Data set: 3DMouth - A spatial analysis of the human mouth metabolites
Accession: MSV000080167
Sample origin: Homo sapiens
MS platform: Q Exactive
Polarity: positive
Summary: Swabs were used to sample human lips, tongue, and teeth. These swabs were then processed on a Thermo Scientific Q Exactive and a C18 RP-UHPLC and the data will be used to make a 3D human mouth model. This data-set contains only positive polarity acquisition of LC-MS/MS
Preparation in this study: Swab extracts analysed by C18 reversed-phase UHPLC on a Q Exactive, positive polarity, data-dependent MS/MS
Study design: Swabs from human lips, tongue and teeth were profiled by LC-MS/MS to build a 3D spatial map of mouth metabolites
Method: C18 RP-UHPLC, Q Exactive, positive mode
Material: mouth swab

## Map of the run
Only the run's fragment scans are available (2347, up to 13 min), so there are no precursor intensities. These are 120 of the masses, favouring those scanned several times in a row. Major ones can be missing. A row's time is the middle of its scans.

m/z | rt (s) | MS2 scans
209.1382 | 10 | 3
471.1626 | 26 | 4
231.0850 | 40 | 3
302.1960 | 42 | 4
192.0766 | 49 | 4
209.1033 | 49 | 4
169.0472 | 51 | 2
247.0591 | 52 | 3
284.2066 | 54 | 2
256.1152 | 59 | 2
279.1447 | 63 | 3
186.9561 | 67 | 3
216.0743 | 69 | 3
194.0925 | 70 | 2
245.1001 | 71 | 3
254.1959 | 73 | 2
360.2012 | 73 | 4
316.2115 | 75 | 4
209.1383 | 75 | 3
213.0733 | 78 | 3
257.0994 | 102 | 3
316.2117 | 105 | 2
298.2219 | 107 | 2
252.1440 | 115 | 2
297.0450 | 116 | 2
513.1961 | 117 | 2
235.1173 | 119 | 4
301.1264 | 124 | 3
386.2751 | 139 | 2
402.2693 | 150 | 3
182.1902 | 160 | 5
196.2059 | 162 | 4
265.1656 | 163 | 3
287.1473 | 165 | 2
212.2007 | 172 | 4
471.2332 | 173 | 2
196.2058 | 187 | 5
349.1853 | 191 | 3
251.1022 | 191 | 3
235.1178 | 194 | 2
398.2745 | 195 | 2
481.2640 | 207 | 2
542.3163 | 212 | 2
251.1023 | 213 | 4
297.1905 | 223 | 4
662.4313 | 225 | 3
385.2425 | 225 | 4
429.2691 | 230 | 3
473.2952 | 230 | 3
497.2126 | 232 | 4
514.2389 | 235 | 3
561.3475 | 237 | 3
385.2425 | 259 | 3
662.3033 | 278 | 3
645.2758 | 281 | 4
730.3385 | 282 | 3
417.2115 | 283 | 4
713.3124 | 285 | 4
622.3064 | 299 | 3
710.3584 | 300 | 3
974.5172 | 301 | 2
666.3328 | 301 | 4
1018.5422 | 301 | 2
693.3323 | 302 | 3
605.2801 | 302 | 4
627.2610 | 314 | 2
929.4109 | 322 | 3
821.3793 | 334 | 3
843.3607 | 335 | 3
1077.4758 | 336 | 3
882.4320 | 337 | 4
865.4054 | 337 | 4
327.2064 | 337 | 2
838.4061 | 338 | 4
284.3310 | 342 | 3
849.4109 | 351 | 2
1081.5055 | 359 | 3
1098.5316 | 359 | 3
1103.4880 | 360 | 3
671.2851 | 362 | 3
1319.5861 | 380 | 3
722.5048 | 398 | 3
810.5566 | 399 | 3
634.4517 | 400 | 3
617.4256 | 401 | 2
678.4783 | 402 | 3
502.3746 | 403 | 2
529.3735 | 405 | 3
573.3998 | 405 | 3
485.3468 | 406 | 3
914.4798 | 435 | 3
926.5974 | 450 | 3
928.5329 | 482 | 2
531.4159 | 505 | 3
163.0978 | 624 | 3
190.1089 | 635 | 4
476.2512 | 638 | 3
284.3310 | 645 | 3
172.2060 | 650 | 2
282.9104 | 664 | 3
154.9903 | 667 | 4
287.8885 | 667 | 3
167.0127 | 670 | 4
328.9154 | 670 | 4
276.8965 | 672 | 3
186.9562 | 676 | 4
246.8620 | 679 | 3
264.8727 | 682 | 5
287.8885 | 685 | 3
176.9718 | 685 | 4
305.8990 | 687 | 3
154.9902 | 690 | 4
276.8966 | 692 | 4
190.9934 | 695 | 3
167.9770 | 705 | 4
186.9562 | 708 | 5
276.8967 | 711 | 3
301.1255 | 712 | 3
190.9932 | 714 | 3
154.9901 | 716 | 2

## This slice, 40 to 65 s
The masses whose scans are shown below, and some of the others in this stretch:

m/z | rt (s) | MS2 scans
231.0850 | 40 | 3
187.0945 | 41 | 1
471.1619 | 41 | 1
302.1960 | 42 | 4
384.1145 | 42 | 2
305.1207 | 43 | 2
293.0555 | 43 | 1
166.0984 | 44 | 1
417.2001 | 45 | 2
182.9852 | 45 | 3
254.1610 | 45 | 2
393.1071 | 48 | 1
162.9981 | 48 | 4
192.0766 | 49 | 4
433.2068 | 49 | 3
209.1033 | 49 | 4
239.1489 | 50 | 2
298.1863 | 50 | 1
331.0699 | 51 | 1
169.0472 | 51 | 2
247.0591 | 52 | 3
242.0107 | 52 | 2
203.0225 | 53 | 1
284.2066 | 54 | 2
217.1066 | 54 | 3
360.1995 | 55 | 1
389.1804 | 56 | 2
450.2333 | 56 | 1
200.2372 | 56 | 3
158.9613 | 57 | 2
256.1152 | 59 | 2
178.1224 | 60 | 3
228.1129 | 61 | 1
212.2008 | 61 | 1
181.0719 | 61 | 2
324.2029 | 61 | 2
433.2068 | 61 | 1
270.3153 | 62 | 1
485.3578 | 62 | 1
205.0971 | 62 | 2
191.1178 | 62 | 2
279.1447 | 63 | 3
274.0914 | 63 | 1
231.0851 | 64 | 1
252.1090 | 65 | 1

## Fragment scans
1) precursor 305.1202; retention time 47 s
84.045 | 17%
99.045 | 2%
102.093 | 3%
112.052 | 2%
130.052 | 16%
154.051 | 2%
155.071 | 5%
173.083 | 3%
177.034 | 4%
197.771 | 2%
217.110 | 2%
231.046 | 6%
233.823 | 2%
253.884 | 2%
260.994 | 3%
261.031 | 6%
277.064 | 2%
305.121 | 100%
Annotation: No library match. No formula scored well. Small ions: 102.093 C5H12NO+, 84.045 C4H6NO+.

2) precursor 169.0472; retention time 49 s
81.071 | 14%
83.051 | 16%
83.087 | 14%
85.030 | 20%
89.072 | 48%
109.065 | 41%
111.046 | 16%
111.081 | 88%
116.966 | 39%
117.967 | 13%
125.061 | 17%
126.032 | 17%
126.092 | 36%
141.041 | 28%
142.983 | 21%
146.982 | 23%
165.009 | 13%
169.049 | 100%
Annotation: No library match. No formula scored well. Small ions: 85.030 C4H5O2+, 83.051 C5H7O+.

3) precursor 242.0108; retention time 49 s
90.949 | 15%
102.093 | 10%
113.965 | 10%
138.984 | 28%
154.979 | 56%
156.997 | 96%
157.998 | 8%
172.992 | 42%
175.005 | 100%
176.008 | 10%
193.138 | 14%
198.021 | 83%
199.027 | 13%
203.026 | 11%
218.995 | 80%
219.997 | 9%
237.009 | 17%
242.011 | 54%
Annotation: Likely iron adduct ion: FeC8H12NO4+. (p = 0.91)

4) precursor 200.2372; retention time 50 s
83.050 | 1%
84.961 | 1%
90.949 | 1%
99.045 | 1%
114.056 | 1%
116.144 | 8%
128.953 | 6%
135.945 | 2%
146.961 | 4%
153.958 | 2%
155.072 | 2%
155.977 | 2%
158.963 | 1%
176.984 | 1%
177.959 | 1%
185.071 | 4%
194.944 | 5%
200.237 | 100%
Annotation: Tentative composition C13H30N+. This scan alone may not settle the call.

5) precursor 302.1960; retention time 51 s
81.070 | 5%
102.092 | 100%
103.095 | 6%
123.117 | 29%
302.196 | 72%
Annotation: Tentatively CC1(C)CC(OC(=O)CCC(=O)O)CC(C)(C)N1CCO (C15H27NO5, [M+H]+). (p = 0.66).
Ranked candidates for C15H27NO5 [M+H]+:
  0.66 CC1(C)CC(OC(=O)CCC(=O)O)CC(C)(C)N1CCO
  0.05 CC1(C)CC(O)CC(C)(C)N1CCOC(=O)CCC(=O)O
  0.04 CCON1C(C)(C)CC(OC(=O)CCC(=O)O)CC1(C)C
  0.03 CC(O)N1C(C)(C)CC(OC(=O)CCC(=O)O)CC1(C)C
  0.22 not listed
Fragment ions:
  81.070: C6H9+
  102.092: C5H12NO+
  123.117: C9H15+
  302.196: precursor

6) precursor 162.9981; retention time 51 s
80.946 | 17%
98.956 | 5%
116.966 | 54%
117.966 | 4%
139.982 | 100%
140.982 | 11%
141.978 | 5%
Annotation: Likely inorganic or metal-containing ion. (p = 0.80)

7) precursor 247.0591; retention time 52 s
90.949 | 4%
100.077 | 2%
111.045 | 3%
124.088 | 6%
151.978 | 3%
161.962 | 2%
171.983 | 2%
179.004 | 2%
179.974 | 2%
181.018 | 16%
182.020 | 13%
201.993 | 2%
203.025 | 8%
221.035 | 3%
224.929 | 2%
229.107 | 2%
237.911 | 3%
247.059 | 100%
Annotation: The ion is C9H12KN4O2+. This ion alone may not settle the call.

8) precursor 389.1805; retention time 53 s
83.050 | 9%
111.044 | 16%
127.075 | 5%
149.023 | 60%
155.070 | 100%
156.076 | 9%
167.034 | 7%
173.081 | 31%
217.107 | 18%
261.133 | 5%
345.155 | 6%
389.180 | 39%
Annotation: Tentatively 1,4,7,14,17-pentaoxacyclotricosane-8,13,18,23-tetrone, O=C1CCCCC(=O)OCCOC(=O)CCCCC(=O)OCCOCCO1 (C18H28O9, [M+H]+). (p = 0.65).
Ranked candidates for C18H28O9 [M+H]+:
  0.65 1,4,7,14,17-pentaoxacyclotricosane-8,13,18,23-tetrone, O=C1CCCCC(=O)OCCOC(=O)CCCCC(=O)OCCOCCO1
  0.35 not listed
Fragment ions:
  83.050: C5H7O+
  111.044: C6H7O2+
  127.075: C7H11O2+
  149.023: C8H5O3+
  167.034: C8H7O4+
  217.107: C10H17O5+
  261.133: C12H21O6+
  345.155: C16H25O8+ loss of C2H4O
  389.180: precursor

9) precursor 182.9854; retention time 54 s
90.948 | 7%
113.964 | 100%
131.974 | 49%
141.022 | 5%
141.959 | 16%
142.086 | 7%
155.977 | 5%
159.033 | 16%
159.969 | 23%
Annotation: Likely inorganic or metal-containing ion. (p = 0.80)

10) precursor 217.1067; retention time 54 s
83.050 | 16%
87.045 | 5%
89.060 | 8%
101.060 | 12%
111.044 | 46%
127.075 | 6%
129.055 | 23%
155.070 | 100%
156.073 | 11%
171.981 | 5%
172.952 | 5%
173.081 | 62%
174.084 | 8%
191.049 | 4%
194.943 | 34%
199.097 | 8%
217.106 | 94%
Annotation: Tentative composition C10H17O5+. (p = 0.86).
Fragment ions:
  83.050: C5H7O+
  87.045: C4H7O2+
  89.060: C4H9O2+
  101.060: C5H9O2+
  111.044: C6H7O2+
  127.075: C7H11O2+ loss of C3H6O3
  129.055: C6H9O3+ loss of C4H8O2
  199.097: C10H15O4+ loss of H2O
  217.106: precursor

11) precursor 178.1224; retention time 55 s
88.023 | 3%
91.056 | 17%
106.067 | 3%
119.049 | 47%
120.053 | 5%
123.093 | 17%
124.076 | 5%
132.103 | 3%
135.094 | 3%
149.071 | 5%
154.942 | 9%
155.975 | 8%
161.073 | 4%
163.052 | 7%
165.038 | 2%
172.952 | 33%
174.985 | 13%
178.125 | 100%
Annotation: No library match. No formula scored well. Mass differences fit C3H9N to 119.049. Small ions: 123.093 C7H11N2+.

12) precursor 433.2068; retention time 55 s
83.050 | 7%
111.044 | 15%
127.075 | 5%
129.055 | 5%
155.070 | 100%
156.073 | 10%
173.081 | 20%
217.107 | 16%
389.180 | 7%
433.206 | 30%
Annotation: Tentatively 1,4,7,14,17,20-hexaoxacyclohexacosane-8,13,21,26-tetrone, O=C1CCCCC(=O)OCCOCCOC(=O)CCCCC(=O)OCCOCCO1 (C20H32O10, [M+H]+). (p = 0.67). Likely class: Carboxylic acids and derivatives.
Ranked candidates for C20H32O10 [M+H]+:
  0.67 1,4,7,14,17,20-hexaoxacyclohexacosane-8,13,21,26-tetrone, O=C1CCCCC(=O)OCCOCCOC(=O)CCCCC(=O)OCCOCCO1
  0.33 not listed
Fragment ions:
  83.050: C5H7O+
  111.044: C6H7O2+
  127.075: C7H11O2+
  129.055: C6H9O3+
  217.107: C10H17O5+
  389.180: C18H29O9+ loss of C2H4O
  433.206: precursor

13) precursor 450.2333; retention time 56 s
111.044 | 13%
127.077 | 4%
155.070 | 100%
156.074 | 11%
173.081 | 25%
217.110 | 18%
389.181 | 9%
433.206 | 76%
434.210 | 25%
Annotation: Likely 1,4,7,14,17,20-hexaoxacyclohexacosane-8,13,21,26-tetrone, O=C1CCCCC(=O)OCCOCCOC(=O)CCCCC(=O)OCCOCCO1 (C20H32O10, [M+NH4]+). (p = 0.74). Likely class: Carboxylic acids and derivatives.
Ranked candidates for C20H32O10 [M+NH4]+:
  0.74 1,4,7,14,17,20-hexaoxacyclohexacosane-8,13,21,26-tetrone, O=C1CCCCC(=O)OCCOCCOC(=O)CCCCC(=O)OCCOCCO1
  0.26 not listed
Fragment ions:
  111.044: C6H7O2+
  127.077: C7H11O2+
  389.181: C18H29O9+ loss of C2H7NO
  433.206: C20H33O10+ loss of NH3

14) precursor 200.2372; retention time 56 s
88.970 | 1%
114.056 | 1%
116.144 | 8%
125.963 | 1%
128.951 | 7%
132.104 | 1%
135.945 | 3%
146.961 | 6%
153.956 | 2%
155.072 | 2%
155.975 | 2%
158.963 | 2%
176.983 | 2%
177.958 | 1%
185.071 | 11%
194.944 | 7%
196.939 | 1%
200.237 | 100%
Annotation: The ion is C13H30N+.

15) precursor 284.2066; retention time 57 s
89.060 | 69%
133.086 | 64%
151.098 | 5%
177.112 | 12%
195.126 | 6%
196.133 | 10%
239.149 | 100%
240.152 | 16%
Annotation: Tentatively 3,6,9,12,15-Pentaoxaheptadecan-1-ol, CCOCCOCCOCCOCCOCCO (C12H26O6, [M+NH4]+). (p = 0.55). Likely class: Organooxygen compounds.
Ranked candidates for C12H26O6 [M+NH4]+:
  0.55 3,6,9,12,15-Pentaoxaheptadecan-1-ol, CCOCCOCCOCCOCCOCCO
  0.45 not listed
Fragment ions:
  89.060: C4H9O2+
  151.098: C6H15O4+
  196.133: C11H18NO2+
  239.149: C10H23O6+ loss of C2H7N

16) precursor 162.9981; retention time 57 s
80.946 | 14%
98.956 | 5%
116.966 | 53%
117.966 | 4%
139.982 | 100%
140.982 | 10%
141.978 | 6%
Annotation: Likely inorganic or metal-containing ion. (p = 0.80)

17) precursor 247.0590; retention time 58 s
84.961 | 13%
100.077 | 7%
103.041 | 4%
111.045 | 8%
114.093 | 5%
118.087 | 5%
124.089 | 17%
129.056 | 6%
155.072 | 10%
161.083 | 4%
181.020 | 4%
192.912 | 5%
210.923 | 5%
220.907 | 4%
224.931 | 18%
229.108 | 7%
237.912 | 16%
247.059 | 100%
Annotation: The ion is C9H12KN4O2+. This ion alone may not settle the call.

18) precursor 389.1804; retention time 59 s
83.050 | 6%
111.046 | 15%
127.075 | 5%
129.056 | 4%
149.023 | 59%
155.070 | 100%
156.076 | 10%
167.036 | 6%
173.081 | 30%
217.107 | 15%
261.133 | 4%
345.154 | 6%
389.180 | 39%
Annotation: Tentatively 1,4,7,14,17-pentaoxacyclotricosane-8,13,18,23-tetrone, O=C1CCCCC(=O)OCCOC(=O)CCCCC(=O)OCCOCCO1 (C18H28O9, [M+H]+). (p = 0.65).
Ranked candidates for C18H28O9 [M+H]+:
  0.65 1,4,7,14,17-pentaoxacyclotricosane-8,13,18,23-tetrone, O=C1CCCCC(=O)OCCOC(=O)CCCCC(=O)OCCOCCO1
  0.35 not listed
Fragment ions:
  83.050: C5H7O+
  111.046: C6H7O2+
  127.075: C7H11O2+
  129.056: C6H9O3+
  149.023: C8H5O3+
  217.107: C10H17O5+
  261.133: C12H21O6+
  345.154: C16H25O8+ loss of C2H4O
  389.180: precursor

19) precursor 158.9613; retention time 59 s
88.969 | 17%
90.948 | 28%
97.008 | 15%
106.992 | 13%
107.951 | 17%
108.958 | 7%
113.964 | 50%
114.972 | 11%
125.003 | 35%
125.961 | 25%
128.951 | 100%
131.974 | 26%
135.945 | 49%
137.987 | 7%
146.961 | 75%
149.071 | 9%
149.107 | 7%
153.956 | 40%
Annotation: Likely salt cluster ion. (p = 0.80)

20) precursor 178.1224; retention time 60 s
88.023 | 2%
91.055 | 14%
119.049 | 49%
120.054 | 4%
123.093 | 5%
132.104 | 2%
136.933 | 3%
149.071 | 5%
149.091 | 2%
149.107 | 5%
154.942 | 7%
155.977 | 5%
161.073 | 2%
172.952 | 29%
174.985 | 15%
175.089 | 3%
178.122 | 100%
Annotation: The ion is C11H16NO+.

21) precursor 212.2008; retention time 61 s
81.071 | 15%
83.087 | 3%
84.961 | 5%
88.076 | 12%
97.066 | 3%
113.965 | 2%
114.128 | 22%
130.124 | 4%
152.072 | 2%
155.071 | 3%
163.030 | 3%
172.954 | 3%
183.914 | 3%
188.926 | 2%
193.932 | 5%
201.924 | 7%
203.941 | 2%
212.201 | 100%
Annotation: Likely formula C13H25NO ([M+H]+, ion C13H26NO+). (p = 0.82).
Fragment ions:
  81.071: C6H9+
  83.087: C6H11+
  88.076: C4H10NO+
  97.066: C6H9O+
  114.128: C7H16N+ loss of C6H10O
  130.124: C7H16NO+ loss of C6H10
  212.201: precursor

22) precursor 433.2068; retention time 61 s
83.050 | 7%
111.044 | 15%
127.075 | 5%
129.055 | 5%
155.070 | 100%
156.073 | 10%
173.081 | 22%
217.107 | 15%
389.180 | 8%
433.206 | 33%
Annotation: Tentatively 1,4,7,14,17,20-hexaoxacyclohexacosane-8,13,21,26-tetrone, O=C1CCCCC(=O)OCCOCCOC(=O)CCCCC(=O)OCCOCCO1 (C20H32O10, [M+H]+). (p = 0.67).
Ranked candidates for C20H32O10 [M+H]+:
  0.67 1,4,7,14,17,20-hexaoxacyclohexacosane-8,13,21,26-tetrone, O=C1CCCCC(=O)OCCOCCOC(=O)CCCCC(=O)OCCOCCO1
  0.33 not listed
Fragment ions:
  83.050: C5H7O+
  111.044: C6H7O2+
  127.075: C7H11O2+
  129.055: C6H9O3+
  217.107: C10H17O5+
  389.180: C18H29O9+ loss of C2H4O
  433.206: precursor

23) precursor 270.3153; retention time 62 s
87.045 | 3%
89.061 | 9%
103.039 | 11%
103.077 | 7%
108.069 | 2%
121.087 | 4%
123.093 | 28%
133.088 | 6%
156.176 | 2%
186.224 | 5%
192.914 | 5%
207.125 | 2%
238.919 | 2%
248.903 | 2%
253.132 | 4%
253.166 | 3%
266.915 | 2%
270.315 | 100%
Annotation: Tentative composition C18H40N+.

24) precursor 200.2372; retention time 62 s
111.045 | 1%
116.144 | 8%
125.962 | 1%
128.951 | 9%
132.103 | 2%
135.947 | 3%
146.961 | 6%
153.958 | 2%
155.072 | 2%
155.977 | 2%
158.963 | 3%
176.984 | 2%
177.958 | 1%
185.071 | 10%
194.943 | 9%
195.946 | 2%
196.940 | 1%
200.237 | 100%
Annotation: The ion is C13H30N+.

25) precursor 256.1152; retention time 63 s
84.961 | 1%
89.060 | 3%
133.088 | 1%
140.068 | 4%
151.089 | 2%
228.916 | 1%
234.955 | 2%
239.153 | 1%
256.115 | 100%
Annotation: Likely formula C10H19NO5 ([M+Na]+, ion C10H19NNaO5+). This scan alone may not settle the call. (p = 0.85).
Fragment ions:
  89.060: C4H9O2+
  140.068: C5H11NNaO2+
  256.115: precursor

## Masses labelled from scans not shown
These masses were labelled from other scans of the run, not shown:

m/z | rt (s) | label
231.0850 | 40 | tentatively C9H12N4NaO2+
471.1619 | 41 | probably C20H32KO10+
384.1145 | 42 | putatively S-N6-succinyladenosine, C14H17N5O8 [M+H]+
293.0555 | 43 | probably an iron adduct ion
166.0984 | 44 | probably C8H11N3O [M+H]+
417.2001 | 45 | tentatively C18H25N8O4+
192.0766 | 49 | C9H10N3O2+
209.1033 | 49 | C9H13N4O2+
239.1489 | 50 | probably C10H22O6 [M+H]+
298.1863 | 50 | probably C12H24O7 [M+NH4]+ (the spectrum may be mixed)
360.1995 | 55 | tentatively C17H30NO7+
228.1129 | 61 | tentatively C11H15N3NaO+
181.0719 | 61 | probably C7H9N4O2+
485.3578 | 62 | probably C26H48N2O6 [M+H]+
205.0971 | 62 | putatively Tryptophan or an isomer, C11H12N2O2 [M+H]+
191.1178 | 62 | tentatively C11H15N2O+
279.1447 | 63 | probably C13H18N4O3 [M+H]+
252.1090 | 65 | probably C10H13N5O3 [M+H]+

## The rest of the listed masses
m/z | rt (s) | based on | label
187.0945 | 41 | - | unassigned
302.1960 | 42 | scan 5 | tentatively CC1(C)CC(OC(=O)CCC(=O)O)CC(C)(C)N1CCO, C15H27NO5 [M+H]+, usually a lab contaminant
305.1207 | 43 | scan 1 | unassigned
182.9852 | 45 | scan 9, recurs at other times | probably an inorganic or metal-containing ion (perhaps background, or a peak's tail)
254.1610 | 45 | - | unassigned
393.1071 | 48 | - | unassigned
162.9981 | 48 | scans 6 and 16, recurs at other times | probably an inorganic or metal-containing ion (perhaps background, or a peak's tail)
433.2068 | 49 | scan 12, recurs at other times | tentatively 1,4,7,14,17,20-hexaoxacyclohexacosane-8,13,21,26-tetrone, C20H32O10 [M+H]+, usually a lab contaminant (perhaps background, or a peak's tail)
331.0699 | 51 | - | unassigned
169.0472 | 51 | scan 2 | unassigned
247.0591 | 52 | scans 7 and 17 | probably C9H12KN4O2+
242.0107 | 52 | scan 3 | probably an iron adduct ion
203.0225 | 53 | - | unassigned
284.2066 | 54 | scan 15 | tentatively 3,6,9,12,15-Pentaoxaheptadecan-1-ol, C12H26O6 [M+NH4]+, usually a lab contaminant
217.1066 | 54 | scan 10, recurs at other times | tentatively C10H17O5+ (perhaps background, or a peak's tail)
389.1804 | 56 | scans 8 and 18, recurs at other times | tentatively 1,4,7,14,17-pentaoxacyclotricosane-8,13,18,23-tetrone, C18H28O9 [M+H]+, usually a lab contaminant (perhaps background, or a peak's tail)
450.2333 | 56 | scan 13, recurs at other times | likely 1,4,7,14,17,20-hexaoxacyclohexacosane-8,13,21,26-tetrone, C20H32O10 [M+NH4]+, usually a lab contaminant (perhaps background, or a peak's tail)
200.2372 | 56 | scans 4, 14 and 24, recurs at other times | tentatively C13H30N+ (perhaps background, or a peak's tail)
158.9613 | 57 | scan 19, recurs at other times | probably a salt cluster ion (perhaps background, or a peak's tail)
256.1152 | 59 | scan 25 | probably C10H19NO5 [M+Na]+
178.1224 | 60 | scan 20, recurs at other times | probably C11H16NO+ (perhaps background, or a peak's tail)
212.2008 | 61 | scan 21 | probably C13H25NO [M+H]+
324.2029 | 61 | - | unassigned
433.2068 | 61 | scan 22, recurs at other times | tentatively 1,4,7,14,17,20-hexaoxacyclohexacosane-8,13,21,26-tetrone, C20H32O10 [M+H]+, usually a lab contaminant (perhaps background, or a peak's tail)
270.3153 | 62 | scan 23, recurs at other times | tentatively C18H40N+ (perhaps background, or a peak's tail)
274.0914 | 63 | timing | probably [M+Na]+ of the molecule that gives 252.1090 (C10H13N5O3)
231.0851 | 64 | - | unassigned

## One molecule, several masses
- At 65 s, 2 masses probably come from one molecule, C10H13N5O3: 252.1090 [M+H]+ and 274.0914 [M+Na]+.